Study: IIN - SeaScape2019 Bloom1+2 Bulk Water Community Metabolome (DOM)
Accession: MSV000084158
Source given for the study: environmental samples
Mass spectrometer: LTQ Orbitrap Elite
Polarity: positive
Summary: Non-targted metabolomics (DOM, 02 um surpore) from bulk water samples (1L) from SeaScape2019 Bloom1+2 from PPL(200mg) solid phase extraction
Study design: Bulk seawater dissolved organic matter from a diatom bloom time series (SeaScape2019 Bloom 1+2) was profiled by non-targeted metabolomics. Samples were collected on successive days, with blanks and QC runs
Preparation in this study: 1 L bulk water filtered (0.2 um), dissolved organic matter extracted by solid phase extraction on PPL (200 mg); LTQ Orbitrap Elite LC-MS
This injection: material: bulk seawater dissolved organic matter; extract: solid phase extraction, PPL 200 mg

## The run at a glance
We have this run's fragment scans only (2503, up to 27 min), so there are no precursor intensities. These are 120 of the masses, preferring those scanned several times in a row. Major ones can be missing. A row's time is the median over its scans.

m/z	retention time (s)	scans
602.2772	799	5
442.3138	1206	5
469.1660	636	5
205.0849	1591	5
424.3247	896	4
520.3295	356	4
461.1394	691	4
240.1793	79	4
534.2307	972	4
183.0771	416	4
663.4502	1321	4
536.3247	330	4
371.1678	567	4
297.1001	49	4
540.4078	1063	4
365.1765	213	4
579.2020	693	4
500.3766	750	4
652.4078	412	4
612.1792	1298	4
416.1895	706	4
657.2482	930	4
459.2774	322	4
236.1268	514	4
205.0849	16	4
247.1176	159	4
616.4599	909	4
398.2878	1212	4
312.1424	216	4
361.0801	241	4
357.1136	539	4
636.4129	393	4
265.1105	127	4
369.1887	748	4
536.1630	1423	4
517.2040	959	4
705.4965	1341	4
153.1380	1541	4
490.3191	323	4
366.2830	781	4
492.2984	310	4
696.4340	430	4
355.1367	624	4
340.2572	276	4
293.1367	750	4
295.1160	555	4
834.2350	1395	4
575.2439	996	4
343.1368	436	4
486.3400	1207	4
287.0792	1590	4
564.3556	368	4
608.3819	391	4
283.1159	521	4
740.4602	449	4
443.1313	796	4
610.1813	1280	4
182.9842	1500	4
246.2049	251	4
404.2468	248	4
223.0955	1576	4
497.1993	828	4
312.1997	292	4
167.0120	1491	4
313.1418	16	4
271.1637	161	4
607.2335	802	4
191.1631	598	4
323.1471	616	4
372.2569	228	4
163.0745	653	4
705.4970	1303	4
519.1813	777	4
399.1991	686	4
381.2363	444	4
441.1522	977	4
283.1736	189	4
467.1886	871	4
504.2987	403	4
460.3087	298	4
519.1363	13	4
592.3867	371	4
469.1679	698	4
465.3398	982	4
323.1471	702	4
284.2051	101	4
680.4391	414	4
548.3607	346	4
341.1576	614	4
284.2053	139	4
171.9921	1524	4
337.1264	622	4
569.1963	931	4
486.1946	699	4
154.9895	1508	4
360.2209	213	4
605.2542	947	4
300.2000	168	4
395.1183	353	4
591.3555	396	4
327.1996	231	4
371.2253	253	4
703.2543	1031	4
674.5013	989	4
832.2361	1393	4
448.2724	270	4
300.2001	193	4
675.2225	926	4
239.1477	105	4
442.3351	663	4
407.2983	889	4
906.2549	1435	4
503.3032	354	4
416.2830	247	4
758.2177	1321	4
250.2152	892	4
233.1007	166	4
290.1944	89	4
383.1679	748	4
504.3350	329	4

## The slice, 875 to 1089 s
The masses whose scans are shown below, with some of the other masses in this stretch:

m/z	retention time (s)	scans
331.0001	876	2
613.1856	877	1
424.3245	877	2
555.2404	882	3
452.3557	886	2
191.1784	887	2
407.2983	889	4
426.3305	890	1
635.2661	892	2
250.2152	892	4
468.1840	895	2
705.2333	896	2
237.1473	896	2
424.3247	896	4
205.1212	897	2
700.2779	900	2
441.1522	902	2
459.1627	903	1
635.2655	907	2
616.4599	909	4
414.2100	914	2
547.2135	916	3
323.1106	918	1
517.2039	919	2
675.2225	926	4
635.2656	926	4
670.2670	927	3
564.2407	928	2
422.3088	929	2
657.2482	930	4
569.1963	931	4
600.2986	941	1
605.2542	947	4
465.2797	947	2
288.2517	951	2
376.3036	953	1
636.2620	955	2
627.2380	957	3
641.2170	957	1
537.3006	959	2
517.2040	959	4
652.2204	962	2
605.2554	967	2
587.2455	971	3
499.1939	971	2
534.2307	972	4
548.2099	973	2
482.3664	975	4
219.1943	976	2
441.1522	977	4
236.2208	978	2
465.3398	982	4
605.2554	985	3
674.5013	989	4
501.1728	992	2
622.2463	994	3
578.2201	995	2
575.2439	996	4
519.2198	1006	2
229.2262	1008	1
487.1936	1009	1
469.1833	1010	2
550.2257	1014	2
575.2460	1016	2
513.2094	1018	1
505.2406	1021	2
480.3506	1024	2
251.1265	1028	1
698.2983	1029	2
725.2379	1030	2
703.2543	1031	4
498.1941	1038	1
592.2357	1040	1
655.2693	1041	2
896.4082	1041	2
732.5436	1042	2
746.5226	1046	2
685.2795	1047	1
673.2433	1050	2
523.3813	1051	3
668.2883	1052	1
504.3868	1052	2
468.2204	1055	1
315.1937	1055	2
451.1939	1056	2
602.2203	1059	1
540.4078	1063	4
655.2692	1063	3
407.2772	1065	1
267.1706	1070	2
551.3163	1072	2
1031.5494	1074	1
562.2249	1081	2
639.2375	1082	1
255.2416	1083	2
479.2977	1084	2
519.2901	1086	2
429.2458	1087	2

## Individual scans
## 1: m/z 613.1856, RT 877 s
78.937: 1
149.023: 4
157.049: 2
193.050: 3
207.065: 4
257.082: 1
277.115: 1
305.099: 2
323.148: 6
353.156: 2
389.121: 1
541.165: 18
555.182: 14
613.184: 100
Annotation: Best ion formula, uncertain: C29H34NaO13+. This scan alone may not settle the call. Estimated probability 0.89.
Peak formulas, by exact mass: 613.184: C29H34NaO13+ (precursor) | 555.182: C27H32NaO11+ | 541.165: C26H30NaO11+ | 389.121: C20H21O8+ | 353.156: C16H26NaO7+ | 323.148: C17H23O6+ | 305.099: C14H18NaO6+ | 207.065: C11H11O4+ | 193.050: C10H9O4+ | 157.049: C7H9O4+ | 149.023: C8H5O3+

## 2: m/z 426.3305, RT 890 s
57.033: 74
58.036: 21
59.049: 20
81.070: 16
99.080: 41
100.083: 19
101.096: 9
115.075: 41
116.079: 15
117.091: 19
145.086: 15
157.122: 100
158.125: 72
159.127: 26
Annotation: Small ions: 157.122 C9H17O2+, 117.091 C6H13O2+, 115.075 C6H11O2+, 101.096 C6H13O+, 99.080 C6H11O+, 81.070 C6H9+, 59.049 C3H7O+, 57.033 C3H5O+. No confident formula. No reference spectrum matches.

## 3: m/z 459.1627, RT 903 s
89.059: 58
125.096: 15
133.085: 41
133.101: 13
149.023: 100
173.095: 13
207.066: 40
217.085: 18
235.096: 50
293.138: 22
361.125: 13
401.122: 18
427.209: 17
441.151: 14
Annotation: Best ion formula, uncertain: C24H27O9+. Estimated probability 0.63.
Structure candidates for C24H26O9 [M+H]+, most likely first: O=C(O)c1ccc(C(=O)OCCCCOC(=O)c2ccc(C(=O)OCCCCO)cc2)cc1, p=0.29 | not listed, p=0.71
Peak formulas, by exact mass: 401.122: C21H21O8+ | 293.138: C16H21O5+ | 235.096: C13H15O4+ | 217.085: C13H13O3+ | 173.095: C12H13O+ | 149.023: C8H5O3+ | 133.101: C10H13+ | 133.085: C6H13O3+ | 125.096: C8H13O+ | 89.059: C4H9O2+

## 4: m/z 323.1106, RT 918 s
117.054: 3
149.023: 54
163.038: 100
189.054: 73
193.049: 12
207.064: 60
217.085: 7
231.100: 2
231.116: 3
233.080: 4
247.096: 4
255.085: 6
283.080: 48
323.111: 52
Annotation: Best ion formula, uncertain: C16H19O7+. Estimated probability 0.74.
Peak formulas, by exact mass: 323.111: C16H19O7+ (precursor) | 283.080: C13H15O7+ | 255.085: C12H15O6+ | 247.096: C14H15O4+ | 217.085: C13H13O3+ | 207.064: C11H11O4+ | 193.049: C10H9O4+ | 189.054: C11H9O3+ | 163.038: C9H7O3+ | 149.023: C8H5O3+

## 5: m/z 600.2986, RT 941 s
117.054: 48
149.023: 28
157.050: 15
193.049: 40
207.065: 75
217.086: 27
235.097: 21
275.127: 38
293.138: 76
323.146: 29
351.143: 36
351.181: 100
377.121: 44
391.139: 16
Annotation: Best ion formula, uncertain: C29H46NO12+. Estimated probability 0.80.
Peak formulas, by exact mass: 351.143: C18H23O7+ | 293.138: C16H21O5+ | 275.127: C16H19O4+ | 207.065: C11H11O4+ | 193.049: C10H9O4+ | 157.050: C7H9O4+ | 149.023: C8H5O3+ | 117.054: C5H9O3+

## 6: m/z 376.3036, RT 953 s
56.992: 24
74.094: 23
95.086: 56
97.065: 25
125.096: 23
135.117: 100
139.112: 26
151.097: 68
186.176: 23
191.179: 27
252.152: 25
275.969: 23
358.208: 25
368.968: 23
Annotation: Best ion formula, uncertain: C20H42NO5+. Estimated probability 0.81.
Structure candidates for C20H38O5 [M+NH4]+, most likely first: 3-(10-hydroxydecanoyloxy)decanoic acid, CCCCCCCC(CC(=O)O)OC(=O)CCCCCCCCCO, p=0.46 | not listed, p=0.54
Peak formulas, by exact mass: 191.179: C14H23+ | 151.097: C6H15O4+ | 139.112: C9H15O+ | 135.117: C10H15+ | 125.096: C8H13O+ | 97.065: C6H9O+ | 95.086: C7H11+

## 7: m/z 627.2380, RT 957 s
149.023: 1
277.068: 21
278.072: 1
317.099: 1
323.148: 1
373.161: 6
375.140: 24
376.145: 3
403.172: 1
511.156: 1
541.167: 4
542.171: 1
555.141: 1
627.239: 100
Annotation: C31H40NaO12+; most likely C31H40O12 as [M+Na]+. No structure assigned. Estimated probability 0.89.
Peak formulas, by exact mass: 627.239: C31H40NaO12+ (precursor) | 511.156: C25H28NaO10+ | 375.140: C18H24NaO7+ | 373.161: C19H26NaO6+ | 277.068: C12H14NaO6+

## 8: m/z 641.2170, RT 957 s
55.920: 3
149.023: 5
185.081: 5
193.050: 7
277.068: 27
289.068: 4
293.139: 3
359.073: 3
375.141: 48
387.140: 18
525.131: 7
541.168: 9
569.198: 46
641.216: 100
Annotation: C31H38NaO13+; most likely C31H38O13 as [M+Na]+. No structure assigned. Estimated probability 0.86.
Peak formulas, by exact mass: 641.216: C31H38NaO13+ (precursor) | 541.168: C28H29O11+ | 387.140: C19H24NaO7+ | 375.141: C18H24NaO7+ | 359.073: C16H16NaO8+ | 289.068: C13H14NaO6+ | 277.068: C12H14NaO6+ | 185.081: C9H13O4+ | 149.023: C8H5O3+

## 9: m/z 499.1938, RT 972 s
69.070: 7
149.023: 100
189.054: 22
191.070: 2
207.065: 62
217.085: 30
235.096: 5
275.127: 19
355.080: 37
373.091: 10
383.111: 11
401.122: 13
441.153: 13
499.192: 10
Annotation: C27H31O9+; most likely C27H30O9 as [M+H]+. No structure assigned. Estimated probability 0.82.
Peak formulas, by exact mass: 499.192: C27H31O9+ (precursor) | 441.153: C24H25O8+ | 401.122: C21H21O8+ | 383.111: C21H19O7+ | 373.091: C19H17O8+ | 355.080: C19H15O7+ | 275.127: C16H19O4+ | 235.096: C13H15O4+ | 217.085: C13H13O3+ | 207.065: C11H11O4+ | 189.054: C11H9O3+ | 149.023: C8H5O3+ | 69.070: C5H9+

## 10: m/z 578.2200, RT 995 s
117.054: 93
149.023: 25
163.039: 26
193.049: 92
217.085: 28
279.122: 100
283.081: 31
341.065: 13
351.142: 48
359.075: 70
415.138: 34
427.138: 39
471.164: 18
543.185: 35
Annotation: C28H36NO12+; most likely C28H32O12 as [M+NH4]+. No structure assigned. Estimated probability 0.97.
Peak formulas, by exact mass: 543.185: C28H31O11+ | 471.164: C25H27O9+ | 427.138: C23H23O8+ | 415.138: C22H23O8+ | 359.075: C18H15O8+ | 351.142: C18H23O7+ | 341.065: C18H13O7+ | 283.081: C13H15O7+ | 279.122: C15H19O5+ | 217.085: C13H13O3+ | 193.049: C10H9O4+ | 163.039: C9H7O3+ | 149.023: C8H5O3+ | 117.054: C5H9O3+

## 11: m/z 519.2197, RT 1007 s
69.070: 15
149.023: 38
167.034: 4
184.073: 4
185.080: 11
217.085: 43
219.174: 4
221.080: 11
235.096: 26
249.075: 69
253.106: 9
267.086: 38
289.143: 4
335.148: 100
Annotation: Level 4: C27H35O10+.
Peak formulas, by exact mass: 335.148: C18H23O6+ | 289.143: C17H21O4+ | 267.086: C13H15O6+ | 253.106: C13H17O5+ | 249.075: C13H13O5+ | 235.096: C13H15O4+ | 221.080: C12H13O4+ | 219.174: C15H23O+ | 217.085: C13H13O3+ | 185.080: C9H13O4+ | 167.034: C8H7O4+ | 149.023: C8H5O3+ | 69.070: C5H9+

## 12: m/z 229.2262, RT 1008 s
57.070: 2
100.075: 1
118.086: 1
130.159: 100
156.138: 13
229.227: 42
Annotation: C13H29N2O+; most likely C13H28N2O as [M+H]+. No structure assigned. Estimated probability 0.99.
Structure candidates for C13H28N2O [M+H]+, most likely first: 1,1,3-tributylurea, CCCCNC(=O)N(CCCC)CCCC, p=0.28 | not listed, p=0.72
Peak formulas, by exact mass: 229.227: C13H29N2O+ (precursor) | 156.138: C9H18NO+ | 130.159: C8H20N+

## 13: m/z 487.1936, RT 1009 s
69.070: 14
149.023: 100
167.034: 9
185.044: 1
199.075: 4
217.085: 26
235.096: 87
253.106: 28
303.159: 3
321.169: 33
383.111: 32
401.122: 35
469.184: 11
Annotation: The ion is C26H31O9+. Estimated probability 0.94.
Peak formulas, by exact mass: 469.184: C26H29O8+ | 401.122: C21H21O8+ | 383.111: C21H19O7+ | 321.169: C18H25O5+ | 253.106: C13H17O5+ | 235.096: C13H15O4+ | 217.085: C13H13O3+ | 167.034: C8H7O4+ | 149.023: C8H5O3+ | 69.070: C5H9+

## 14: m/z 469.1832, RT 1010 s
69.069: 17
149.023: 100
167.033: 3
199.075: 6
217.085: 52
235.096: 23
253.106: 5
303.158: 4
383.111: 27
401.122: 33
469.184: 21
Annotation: Best ion formula, uncertain: C26H29O8+. Estimated probability 0.58.
Peak formulas, by exact mass: 469.184: C26H29O8+ (precursor) | 401.122: C21H21O8+ | 383.111: C21H19O7+ | 303.158: C18H23O4+ | 253.106: C13H17O5+ | 235.096: C13H15O4+ | 217.085: C13H13O3+ | 199.075: C13H11O2+ | 149.023: C8H5O3+ | 69.069: C5H9+

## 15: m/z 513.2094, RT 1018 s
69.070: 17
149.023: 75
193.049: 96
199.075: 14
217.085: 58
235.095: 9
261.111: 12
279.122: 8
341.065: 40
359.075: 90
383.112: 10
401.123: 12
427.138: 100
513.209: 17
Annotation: Best ion formula, uncertain: C28H33O9+. Estimated probability 0.56.
Peak formulas, by exact mass: 513.209: C28H33O9+ (precursor) | 427.138: C23H23O8+ | 401.123: C21H21O8+ | 383.112: C21H19O7+ | 359.075: C18H15O8+ | 341.065: C18H13O7+ | 279.122: C15H19O5+ | 261.111: C15H17O4+ | 235.095: C13H15O4+ | 217.085: C13H13O3+ | 199.075: C13H11O2+ | 193.049: C10H9O4+ | 149.023: C8H5O3+ | 69.070: C5H9+

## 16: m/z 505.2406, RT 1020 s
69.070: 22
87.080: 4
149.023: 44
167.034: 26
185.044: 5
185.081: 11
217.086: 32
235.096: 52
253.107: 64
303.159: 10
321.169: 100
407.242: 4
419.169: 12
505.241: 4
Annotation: Best ion formula, uncertain: C27H37O9+. Estimated probability 0.64.
Peak formulas, by exact mass: 505.241: C27H37O9+ (precursor) | 419.169: C22H27O8+ | 407.242: C23H35O6+ | 321.169: C18H25O5+ | 303.159: C18H23O4+ | 253.107: C13H17O5+ | 235.096: C13H15O4+ | 217.086: C13H13O3+ | 185.081: C9H13O4+ | 185.044: C8H9O5+ | 167.034: C8H7O4+ | 149.023: C8H5O3+ | 69.070: C5H9+

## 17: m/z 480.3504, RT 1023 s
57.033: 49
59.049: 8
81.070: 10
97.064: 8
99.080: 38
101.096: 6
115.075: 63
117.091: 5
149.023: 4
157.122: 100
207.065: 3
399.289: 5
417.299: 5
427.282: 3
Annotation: C24H50NO8+; most likely C24H46O8 as [M+NH4]+. No structure assigned. Estimated probability 0.96.
Peak formulas, by exact mass: 157.122: C9H17O2+ | 117.091: C6H13O2+ | 115.075: C6H11O2+ | 101.096: C6H13O+ | 99.080: C6H11O+ | 97.064: C6H9O+ | 81.070: C6H9+ | 59.049: C3H7O+ | 57.033: C3H5O+

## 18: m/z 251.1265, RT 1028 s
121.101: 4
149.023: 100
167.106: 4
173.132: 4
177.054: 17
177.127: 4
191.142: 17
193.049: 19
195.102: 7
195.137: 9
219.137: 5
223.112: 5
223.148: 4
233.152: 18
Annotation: C14H19O4+; most likely C14H18O4 as [M+H]+. No structure assigned. Estimated probability 0.98.
Peak formulas, by exact mass: 195.137: C12H19O2+ | 193.049: C10H9O4+ | 177.127: C12H17O+ | 177.054: C10H9O3+ | 173.132: C13H17+ | 167.106: C10H15O2+ | 149.023: C8H5O3+ | 121.101: C9H13+

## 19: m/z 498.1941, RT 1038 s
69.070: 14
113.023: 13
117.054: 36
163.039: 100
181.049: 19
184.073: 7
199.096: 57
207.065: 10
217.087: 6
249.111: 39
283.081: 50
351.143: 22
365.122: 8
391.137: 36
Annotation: C23H32NO11+; most likely C23H28O11 as [M+NH4]+. No structure assigned. Estimated probability 0.99.
Peak formulas, by exact mass: 391.137: C20H23O8+ | 365.122: C18H21O8+ | 351.143: C18H23O7+ | 283.081: C13H15O7+ | 249.111: C14H17O4+ | 207.065: C11H11O4+ | 199.096: C10H15O4+ | 181.049: C9H9O4+ | 163.039: C9H7O3+ | 117.054: C5H9O3+ | 113.023: C5H5O3+ | 69.070: C5H9+

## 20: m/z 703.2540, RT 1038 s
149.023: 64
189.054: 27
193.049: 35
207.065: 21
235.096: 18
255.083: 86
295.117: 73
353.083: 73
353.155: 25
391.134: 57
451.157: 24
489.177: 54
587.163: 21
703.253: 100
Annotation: C33H44NaO15+; most likely C33H44O15 as [M+Na]+. No structure assigned. Estimated probability 0.76.
Peak formulas, by exact mass: 703.253: C33H44NaO15+ (precursor) | 489.177: C16H34NaO15+ | 391.134: C18H24NaO8+ | 353.155: C16H26NaO7+ | 353.083: C14H18NaO9+ | 295.117: C15H19O6+ | 255.083: C10H16NaO6+ | 235.096: C13H15O4+ | 207.065: C11H11O4+ | 193.049: C10H9O4+ | 189.054: C11H9O3+ | 149.023: C8H5O3+

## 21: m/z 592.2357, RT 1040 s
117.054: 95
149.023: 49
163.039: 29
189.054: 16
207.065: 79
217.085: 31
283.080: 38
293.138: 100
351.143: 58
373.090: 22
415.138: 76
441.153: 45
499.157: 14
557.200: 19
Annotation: C29H38NO12+; most likely C29H34O12 as [M+NH4]+. No structure assigned. Estimated probability 0.94.
Peak formulas, by exact mass: 557.200: C29H33O11+ | 499.157: C26H27O10+ | 441.153: C24H25O8+ | 415.138: C22H23O8+ | 373.090: C19H17O8+ | 351.143: C18H23O7+ | 293.138: C16H21O5+ | 283.080: C13H15O7+ | 217.085: C13H13O3+ | 207.065: C11H11O4+ | 189.054: C11H9O3+ | 163.039: C9H7O3+ | 149.023: C8H5O3+ | 117.054: C5H9O3+

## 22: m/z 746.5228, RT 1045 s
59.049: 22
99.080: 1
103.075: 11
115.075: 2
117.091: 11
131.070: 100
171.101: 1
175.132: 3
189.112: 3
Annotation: C36H76NO14+; most likely C36H72O14 as [M+NH4]+. No structure assigned. Estimated probability 0.94.
Structure candidates for C36H72O14 [M+NH4]+, most likely first: CC(O)COC(C)COC(C)COC(C)COC(C)COC(C)COC(C)COC(C)COC(C)COC(C)COC(C)COCCC(=O)O, p=0.16 | not listed, p=0.84
Peak formulas, by exact mass: 131.070: C6H11O3+ | 117.091: C6H13O2+ | 103.075: C5H11O2+ | 59.049: C3H7O+

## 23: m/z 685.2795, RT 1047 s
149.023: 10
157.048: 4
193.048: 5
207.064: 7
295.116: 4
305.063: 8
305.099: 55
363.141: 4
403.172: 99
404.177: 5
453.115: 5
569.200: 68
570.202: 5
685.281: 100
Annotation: C34H46NaO13+; most likely C34H46O13 as [M+Na]+. No structure assigned. Estimated probability 0.94.
Peak formulas, by exact mass: 685.281: C34H46NaO13+ (precursor) | 453.115: C22H22NaO9+ | 363.141: C17H24NaO7+ | 305.099: C14H18NaO6+ | 305.063: C13H14NaO7+ | 207.064: C11H11O4+ | 193.048: C10H9O4+ | 149.023: C8H5O3+

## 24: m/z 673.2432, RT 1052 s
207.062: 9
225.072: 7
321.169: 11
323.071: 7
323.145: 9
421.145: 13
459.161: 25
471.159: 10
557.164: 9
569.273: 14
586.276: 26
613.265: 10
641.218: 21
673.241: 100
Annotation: Best ion formula, uncertain: C32H42NaO14+. Estimated probability 0.82.
Peak formulas, by exact mass: 673.241: C32H42NaO14+ (precursor) | 641.218: C31H38NaO13+ | 471.159: C23H28NaO9+ | 459.161: C22H28NaO9+ | 421.145: C19H26NaO9+ | 323.145: C15H24NaO6+ | 321.169: C18H25O5+ | 225.072: C9H14NaO5+ | 207.062: C9H12NaO4+

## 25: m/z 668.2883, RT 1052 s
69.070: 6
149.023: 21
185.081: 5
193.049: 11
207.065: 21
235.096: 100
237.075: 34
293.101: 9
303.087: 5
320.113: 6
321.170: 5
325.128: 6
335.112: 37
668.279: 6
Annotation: C32H46NO14+; most likely C32H42O14 as [M+NH4]+. No structure assigned. Estimated probability 0.94.
Peak formulas, by exact mass: 335.112: C17H19O7+ | 325.128: C16H21O7+ | 320.113: C16H18NO6+ | 293.101: C15H17O6+ | 237.075: C12H13O5+ | 235.096: C13H15O4+ | 207.065: C11H11O4+ | 193.049: C10H9O4+ | 185.081: C9H13O4+ | 149.023: C8H5O3+ | 69.070: C5H9+

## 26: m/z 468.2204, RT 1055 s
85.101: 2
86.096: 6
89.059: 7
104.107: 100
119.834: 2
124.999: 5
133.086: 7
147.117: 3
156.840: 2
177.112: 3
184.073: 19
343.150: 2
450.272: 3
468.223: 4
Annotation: The ion is C23H34NO9+. Another ion of the same compound would help confirm this. Estimated probability 0.90.
Peak formulas, by exact mass: 468.223: C23H34NO9+ (precursor) | 133.086: C6H13O3+ | 89.059: C4H9O2+

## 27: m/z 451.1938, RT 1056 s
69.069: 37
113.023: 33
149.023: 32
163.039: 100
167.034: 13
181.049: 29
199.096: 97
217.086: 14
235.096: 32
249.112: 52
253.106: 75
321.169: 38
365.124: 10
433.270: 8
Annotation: The ion is C23H31O9+. Estimated probability 0.94.
Peak formulas, by exact mass: 321.169: C18H25O5+ | 253.106: C13H17O5+ | 249.112: C14H17O4+ | 235.096: C13H15O4+ | 217.086: C13H13O3+ | 199.096: C10H15O4+ | 181.049: C9H9O4+ | 167.034: C8H7O4+ | 163.039: C9H7O3+ | 149.023: C8H5O3+ | 113.023: C5H5O3+ | 69.069: C5H9+

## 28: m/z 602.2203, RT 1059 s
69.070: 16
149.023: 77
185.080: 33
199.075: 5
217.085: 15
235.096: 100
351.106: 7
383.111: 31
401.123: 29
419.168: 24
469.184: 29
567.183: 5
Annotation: C30H36NO12+; most likely C30H32O12 as [M+NH4]+. No structure assigned. Estimated probability 0.99.
Structure candidates for C30H32O12 [M+NH4]+, most likely first: CC(C)(COC(=O)C=CC(=O)O)COC(=O)c1ccc(C(=O)OCC(C)(C)COC(=O)c2ccc(C(=O)O)cc2)cc1 (in silico), p=0.12 | not listed, p=0.88
Peak formulas, by exact mass: 567.183: C30H31O11+ | 469.184: C26H29O8+ | 419.168: C22H27O8+ | 401.123: C21H21O8+ | 383.111: C21H19O7+ | 351.106: C17H19O8+ | 235.096: C13H15O4+ | 217.085: C13H13O3+ | 199.075: C13H11O2+ | 185.080: C9H13O4+ | 149.023: C8H5O3+ | 69.070: C5H9+

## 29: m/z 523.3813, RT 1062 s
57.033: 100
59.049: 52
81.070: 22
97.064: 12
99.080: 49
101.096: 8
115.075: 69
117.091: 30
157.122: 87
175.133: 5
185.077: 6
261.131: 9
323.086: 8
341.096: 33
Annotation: C27H55O9+; most likely C27H54O9 as [M+H]+. No structure assigned. Estimated probability 0.91.
Structure candidates, most likely first: PPG (9), CC(O)COC(C)COC(C)COC(C)COC(C)COC(C)COC(C)COC(C)COC(C)CO as [M+H-H2O]+, p=0.16 | C=CCOCC(C)OCC(C)OCC(C)OCC(C)OCC(C)OCC(C)OCC(C)OCC(C)O as [M+H]+ (in silico), p=0.14 | C=CCOC(C)COC(C)COC(C)COC(C)COC(C)COC(C)COC(C)COC(C)CO as [M+H]+ (in silico), p=0.03 | not listed, p=0.67
Peak formulas, by exact mass: 175.133: C9H19O3+ | 157.122: C9H17O2+ | 117.091: C6H13O2+ | 115.075: C6H11O2+ | 101.096: C6H13O+ | 99.080: C6H11O+ | 97.064: C6H9O+ | 81.070: C6H9+ | 59.049: C3H7O+ | 57.033: C3H5O+

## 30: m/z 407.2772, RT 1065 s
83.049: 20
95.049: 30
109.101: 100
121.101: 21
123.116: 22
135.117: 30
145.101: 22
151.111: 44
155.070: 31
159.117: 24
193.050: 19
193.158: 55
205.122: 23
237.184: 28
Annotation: The ion is C24H39O5+. Estimated probability 1.00.
Peak formulas, by exact mass: 237.184: C15H25O2+ | 205.122: C13H17O2+ | 193.158: C13H21O+ | 193.050: C10H9O4+ | 159.117: C12H15+ | 155.070: C8H11O3+ | 151.111: C10H15O+ | 145.101: C11H13+ | 135.117: C10H15+ | 123.116: C9H15+ | 121.101: C9H13+ | 109.101: C8H13+ | 95.049: C6H7O+ | 83.049: C5H7O+

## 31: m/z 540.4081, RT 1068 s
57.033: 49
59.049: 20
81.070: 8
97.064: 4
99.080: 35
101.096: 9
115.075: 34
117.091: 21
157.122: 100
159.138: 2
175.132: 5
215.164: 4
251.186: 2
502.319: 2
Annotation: C27H58NO9+; most likely C27H54O9 as [M+NH4]+. No structure assigned. Estimated probability 0.89. Class: Organooxygen compounds.
Structure candidates for C27H54O9 [M+NH4]+, most likely first: C=CCOCC(C)OCC(C)OCC(C)OCC(C)OCC(C)OCC(C)OCC(C)OCC(C)O (in silico), p=0.19 | C=CCOC(C)COC(C)COC(C)COC(C)COC(C)COC(C)COC(C)COC(C)CO (in silico), p=0.03 | not listed, p=0.78
Peak formulas, by exact mass: 175.132: C9H19O3+ | 157.122: C9H17O2+ | 117.091: C6H13O2+ | 115.075: C6H11O2+ | 101.096: C6H13O+ | 99.080: C6H11O+ | 97.064: C6H9O+ | 81.070: C6H9+ | 59.049: C3H7O+ | 57.033: C3H5O+

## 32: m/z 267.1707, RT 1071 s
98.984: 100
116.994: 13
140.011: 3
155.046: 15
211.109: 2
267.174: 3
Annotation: Best structure, with high confidence: Tributyl phosphate, CCCCOP(=O)(OCCCC)OCCCC (C12H27O4P, [M+H]+). Estimated probability 0.90.
Structure candidates for C12H27O4P [M+H]+, most likely first: Tributyl phosphate, CCCCOP(=O)(OCCCC)OCCCC, p=0.90 | not listed, p=0.10
Peak formulas, by exact mass: 267.174: C12H28O4P+ (precursor) | 155.046: C4H12O4P+ | 98.984: H4O4P+

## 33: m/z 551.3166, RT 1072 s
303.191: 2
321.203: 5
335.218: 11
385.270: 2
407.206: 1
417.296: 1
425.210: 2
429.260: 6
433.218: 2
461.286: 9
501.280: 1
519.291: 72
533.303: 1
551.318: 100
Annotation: C28H48NaO9+; most likely C28H48O9 as [M+Na]+. No structure assigned. Estimated probability 0.99.
Peak formulas, by exact mass: 551.318: C28H48NaO9+ (precursor) | 519.291: C27H44NaO8+ | 461.286: C25H42NaO6+ | 429.260: C24H38NaO5+ | 335.218: C18H32NaO4+ | 321.203: C17H30NaO4+

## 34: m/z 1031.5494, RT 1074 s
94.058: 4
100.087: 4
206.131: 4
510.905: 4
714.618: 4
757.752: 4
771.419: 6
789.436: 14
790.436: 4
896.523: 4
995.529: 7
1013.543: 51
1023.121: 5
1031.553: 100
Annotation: Mass differences fit H2O to 1013.543, 2 H2O to 995.529. No confident formula. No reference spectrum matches.

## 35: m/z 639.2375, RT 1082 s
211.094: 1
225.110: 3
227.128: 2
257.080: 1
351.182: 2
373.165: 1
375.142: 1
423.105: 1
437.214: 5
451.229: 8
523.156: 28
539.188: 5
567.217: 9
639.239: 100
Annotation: Best ion formula, uncertain: C32H40NaO12+. Estimated probability 0.64.
Peak formulas, by exact mass: 639.239: C32H40NaO12+ (precursor) | 567.217: C29H36NaO10+ | 523.156: C26H28NaO10+ | 375.142: C20H23O7+ | 257.080: C15H13O4+ | 227.128: C12H19O4+ | 225.110: C10H18NaO4+

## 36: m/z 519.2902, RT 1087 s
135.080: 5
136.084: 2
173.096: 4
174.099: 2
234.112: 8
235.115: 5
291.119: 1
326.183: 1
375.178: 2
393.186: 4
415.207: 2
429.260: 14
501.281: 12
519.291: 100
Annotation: C27H44NaO8+; most likely C27H44O8 as [M+Na]+. No structure assigned. Estimated probability 0.89.
Peak formulas, by exact mass: 519.291: C27H44NaO8+ (precursor) | 501.281: C27H42NaO7+ | 429.260: C24H38NaO5+ | 415.207: C22H32NaO6+ | 393.186: C19H30NaO7+ | 375.178: C19H28NaO6+ | 291.119: C14H20NaO5+ | 173.096: C12H13O+ | 135.080: C9H11O+

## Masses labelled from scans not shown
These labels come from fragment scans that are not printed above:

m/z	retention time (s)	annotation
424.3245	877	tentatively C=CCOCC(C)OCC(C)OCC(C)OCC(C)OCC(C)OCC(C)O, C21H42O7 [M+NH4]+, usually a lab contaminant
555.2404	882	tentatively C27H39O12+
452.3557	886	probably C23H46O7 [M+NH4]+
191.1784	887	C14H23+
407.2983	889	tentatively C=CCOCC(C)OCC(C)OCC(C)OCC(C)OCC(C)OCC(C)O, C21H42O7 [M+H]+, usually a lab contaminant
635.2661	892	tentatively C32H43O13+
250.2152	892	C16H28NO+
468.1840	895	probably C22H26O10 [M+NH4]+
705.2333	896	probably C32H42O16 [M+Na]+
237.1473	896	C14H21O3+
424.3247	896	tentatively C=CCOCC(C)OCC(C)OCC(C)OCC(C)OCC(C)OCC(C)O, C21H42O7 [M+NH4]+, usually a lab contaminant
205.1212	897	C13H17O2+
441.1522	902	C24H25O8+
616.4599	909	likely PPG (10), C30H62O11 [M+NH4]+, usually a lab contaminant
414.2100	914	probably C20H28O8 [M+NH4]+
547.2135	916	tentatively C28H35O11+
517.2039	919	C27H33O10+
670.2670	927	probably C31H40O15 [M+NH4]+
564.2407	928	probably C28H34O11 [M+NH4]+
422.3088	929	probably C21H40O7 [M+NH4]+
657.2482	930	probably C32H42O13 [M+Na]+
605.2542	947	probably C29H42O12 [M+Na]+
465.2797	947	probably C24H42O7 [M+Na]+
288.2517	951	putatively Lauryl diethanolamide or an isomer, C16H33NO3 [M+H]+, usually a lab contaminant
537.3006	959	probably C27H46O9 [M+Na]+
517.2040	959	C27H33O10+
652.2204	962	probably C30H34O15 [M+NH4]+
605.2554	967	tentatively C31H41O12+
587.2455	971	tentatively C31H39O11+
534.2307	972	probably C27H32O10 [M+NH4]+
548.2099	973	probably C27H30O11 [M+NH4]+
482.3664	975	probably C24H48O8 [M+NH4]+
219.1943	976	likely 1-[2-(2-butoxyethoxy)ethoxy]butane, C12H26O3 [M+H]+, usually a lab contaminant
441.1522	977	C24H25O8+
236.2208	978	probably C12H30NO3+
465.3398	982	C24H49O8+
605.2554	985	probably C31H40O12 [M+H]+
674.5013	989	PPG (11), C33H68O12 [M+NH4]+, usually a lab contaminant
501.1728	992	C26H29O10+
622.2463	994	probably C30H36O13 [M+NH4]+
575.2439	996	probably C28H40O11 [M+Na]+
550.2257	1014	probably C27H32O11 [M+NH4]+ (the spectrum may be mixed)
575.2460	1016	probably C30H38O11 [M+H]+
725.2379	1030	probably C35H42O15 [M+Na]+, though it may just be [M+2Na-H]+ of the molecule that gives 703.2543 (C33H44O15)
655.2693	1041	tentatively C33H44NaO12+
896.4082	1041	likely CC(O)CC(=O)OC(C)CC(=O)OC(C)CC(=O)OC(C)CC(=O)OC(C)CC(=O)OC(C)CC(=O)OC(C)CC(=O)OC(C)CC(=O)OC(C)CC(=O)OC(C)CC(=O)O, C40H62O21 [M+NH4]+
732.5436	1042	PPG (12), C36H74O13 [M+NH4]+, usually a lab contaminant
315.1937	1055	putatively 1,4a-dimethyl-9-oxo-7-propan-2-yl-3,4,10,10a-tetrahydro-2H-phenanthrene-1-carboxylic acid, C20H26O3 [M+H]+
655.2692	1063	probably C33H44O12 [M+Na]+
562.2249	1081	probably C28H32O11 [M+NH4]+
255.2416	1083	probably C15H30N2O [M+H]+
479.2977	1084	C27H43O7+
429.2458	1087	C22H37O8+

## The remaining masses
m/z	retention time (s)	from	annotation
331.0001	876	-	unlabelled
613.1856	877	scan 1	tentatively C29H34NaO13+
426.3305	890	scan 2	unlabelled
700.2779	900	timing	probably [M+NH4]+ of the molecule that gives 705.2333 (C32H42O16)
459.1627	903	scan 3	tentatively C24H27O9+
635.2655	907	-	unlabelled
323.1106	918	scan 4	tentatively C16H19O7+
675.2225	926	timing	probably [M+Na]+ of the molecule that gives 670.2670 (C31H40O15)
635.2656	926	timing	probably [M+H]+ of the molecule that gives 657.2482 (C32H42O13)
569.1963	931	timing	probably [M+Na]+ of the molecule that gives 564.2407 (C28H34O11)
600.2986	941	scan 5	tentatively C29H46NO12+
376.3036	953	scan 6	tentatively C20H42NO5+
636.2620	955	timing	probably [M+NH4]+ of the molecule that gives 641.2170 (C31H38O13)
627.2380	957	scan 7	probably C31H40O12 [M+Na]+
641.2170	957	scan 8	probably C31H38O13 [M+Na]+
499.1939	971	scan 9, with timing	probably [M+H-H2O]+ of the molecule that gives 534.2307 (C27H32O10)
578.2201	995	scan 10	probably C28H32O12 [M+NH4]+
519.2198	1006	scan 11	C27H35O10+
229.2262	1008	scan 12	probably C13H28N2O [M+H]+
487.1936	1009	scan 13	C26H31O9+
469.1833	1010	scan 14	tentatively C26H29O8+
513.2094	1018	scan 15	tentatively C28H33O9+
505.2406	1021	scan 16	tentatively C27H37O9+
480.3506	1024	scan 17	probably C24H46O8 [M+NH4]+
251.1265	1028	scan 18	probably C14H18O4 [M+H]+
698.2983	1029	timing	probably [M+NH4]+ of the molecule that gives 703.2543 (C33H44O15)
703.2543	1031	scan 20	probably C33H44O15 [M+Na]+
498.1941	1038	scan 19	probably C23H28O11 [M+NH4]+
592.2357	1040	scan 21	probably C29H34O12 [M+NH4]+
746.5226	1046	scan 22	probably C36H72O14 [M+NH4]+
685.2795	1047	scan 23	probably C34H46O13 [M+Na]+
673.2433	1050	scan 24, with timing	probably [M+Na]+ of the molecule that gives 668.2883 (C32H42O14)
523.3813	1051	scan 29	probably C27H54O9 [M+H]+
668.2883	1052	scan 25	probably C32H42O14 [M+NH4]+
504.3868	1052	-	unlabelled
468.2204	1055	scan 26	probably C23H34NO9+
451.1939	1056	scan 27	C23H31O9+
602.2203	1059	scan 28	probably C30H32O12 [M+NH4]+
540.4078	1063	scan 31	probably C27H54O9 [M+NH4]+
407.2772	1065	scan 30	C24H39O5+
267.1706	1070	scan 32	Tributyl phosphate, C12H27O4P [M+H]+, usually a lab contaminant
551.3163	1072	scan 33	probably C28H48O9 [M+Na]+
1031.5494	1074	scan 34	unlabelled
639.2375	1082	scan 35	tentatively C32H40NaO12+
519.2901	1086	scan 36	probably C27H44O8 [M+Na]+

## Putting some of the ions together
- At 896 s, 2 masses probably come from one molecule, C32H42O16: 705.2333 [M+Na]+ and 700.2779 [M+NH4]+.
- At 927 s, 2 masses probably come from one molecule, C31H40O15: 670.2670 [M+NH4]+ and 675.2225 [M+Na]+.
- At 928 s, 2 masses probably come from one molecule, C28H34O11: 564.2407 [M+NH4]+ and 569.1963 [M+Na]+.
- At 930 s, 2 masses probably come from one molecule, C32H42O13: 657.2482 [M+Na]+ and 635.2656 [M+H]+.
- At 957 s, 2 masses probably come from one molecule, C31H38O13: 641.2170 [M+Na]+ and 636.2620 [M+NH4]+.
- At 972 s, 2 masses probably come from one molecule, C27H32O10: 534.2307 [M+NH4]+ and 499.1939 [M+H-H2O]+.
- At 1031 s, 2 masses probably come from one molecule, C33H44O15: 703.2543 [M+Na]+ and 698.2983 [M+NH4]+.
- At 1052 s, 2 masses probably come from one molecule, C32H42O14: 668.2883 [M+NH4]+ and 673.2433 [M+Na]+.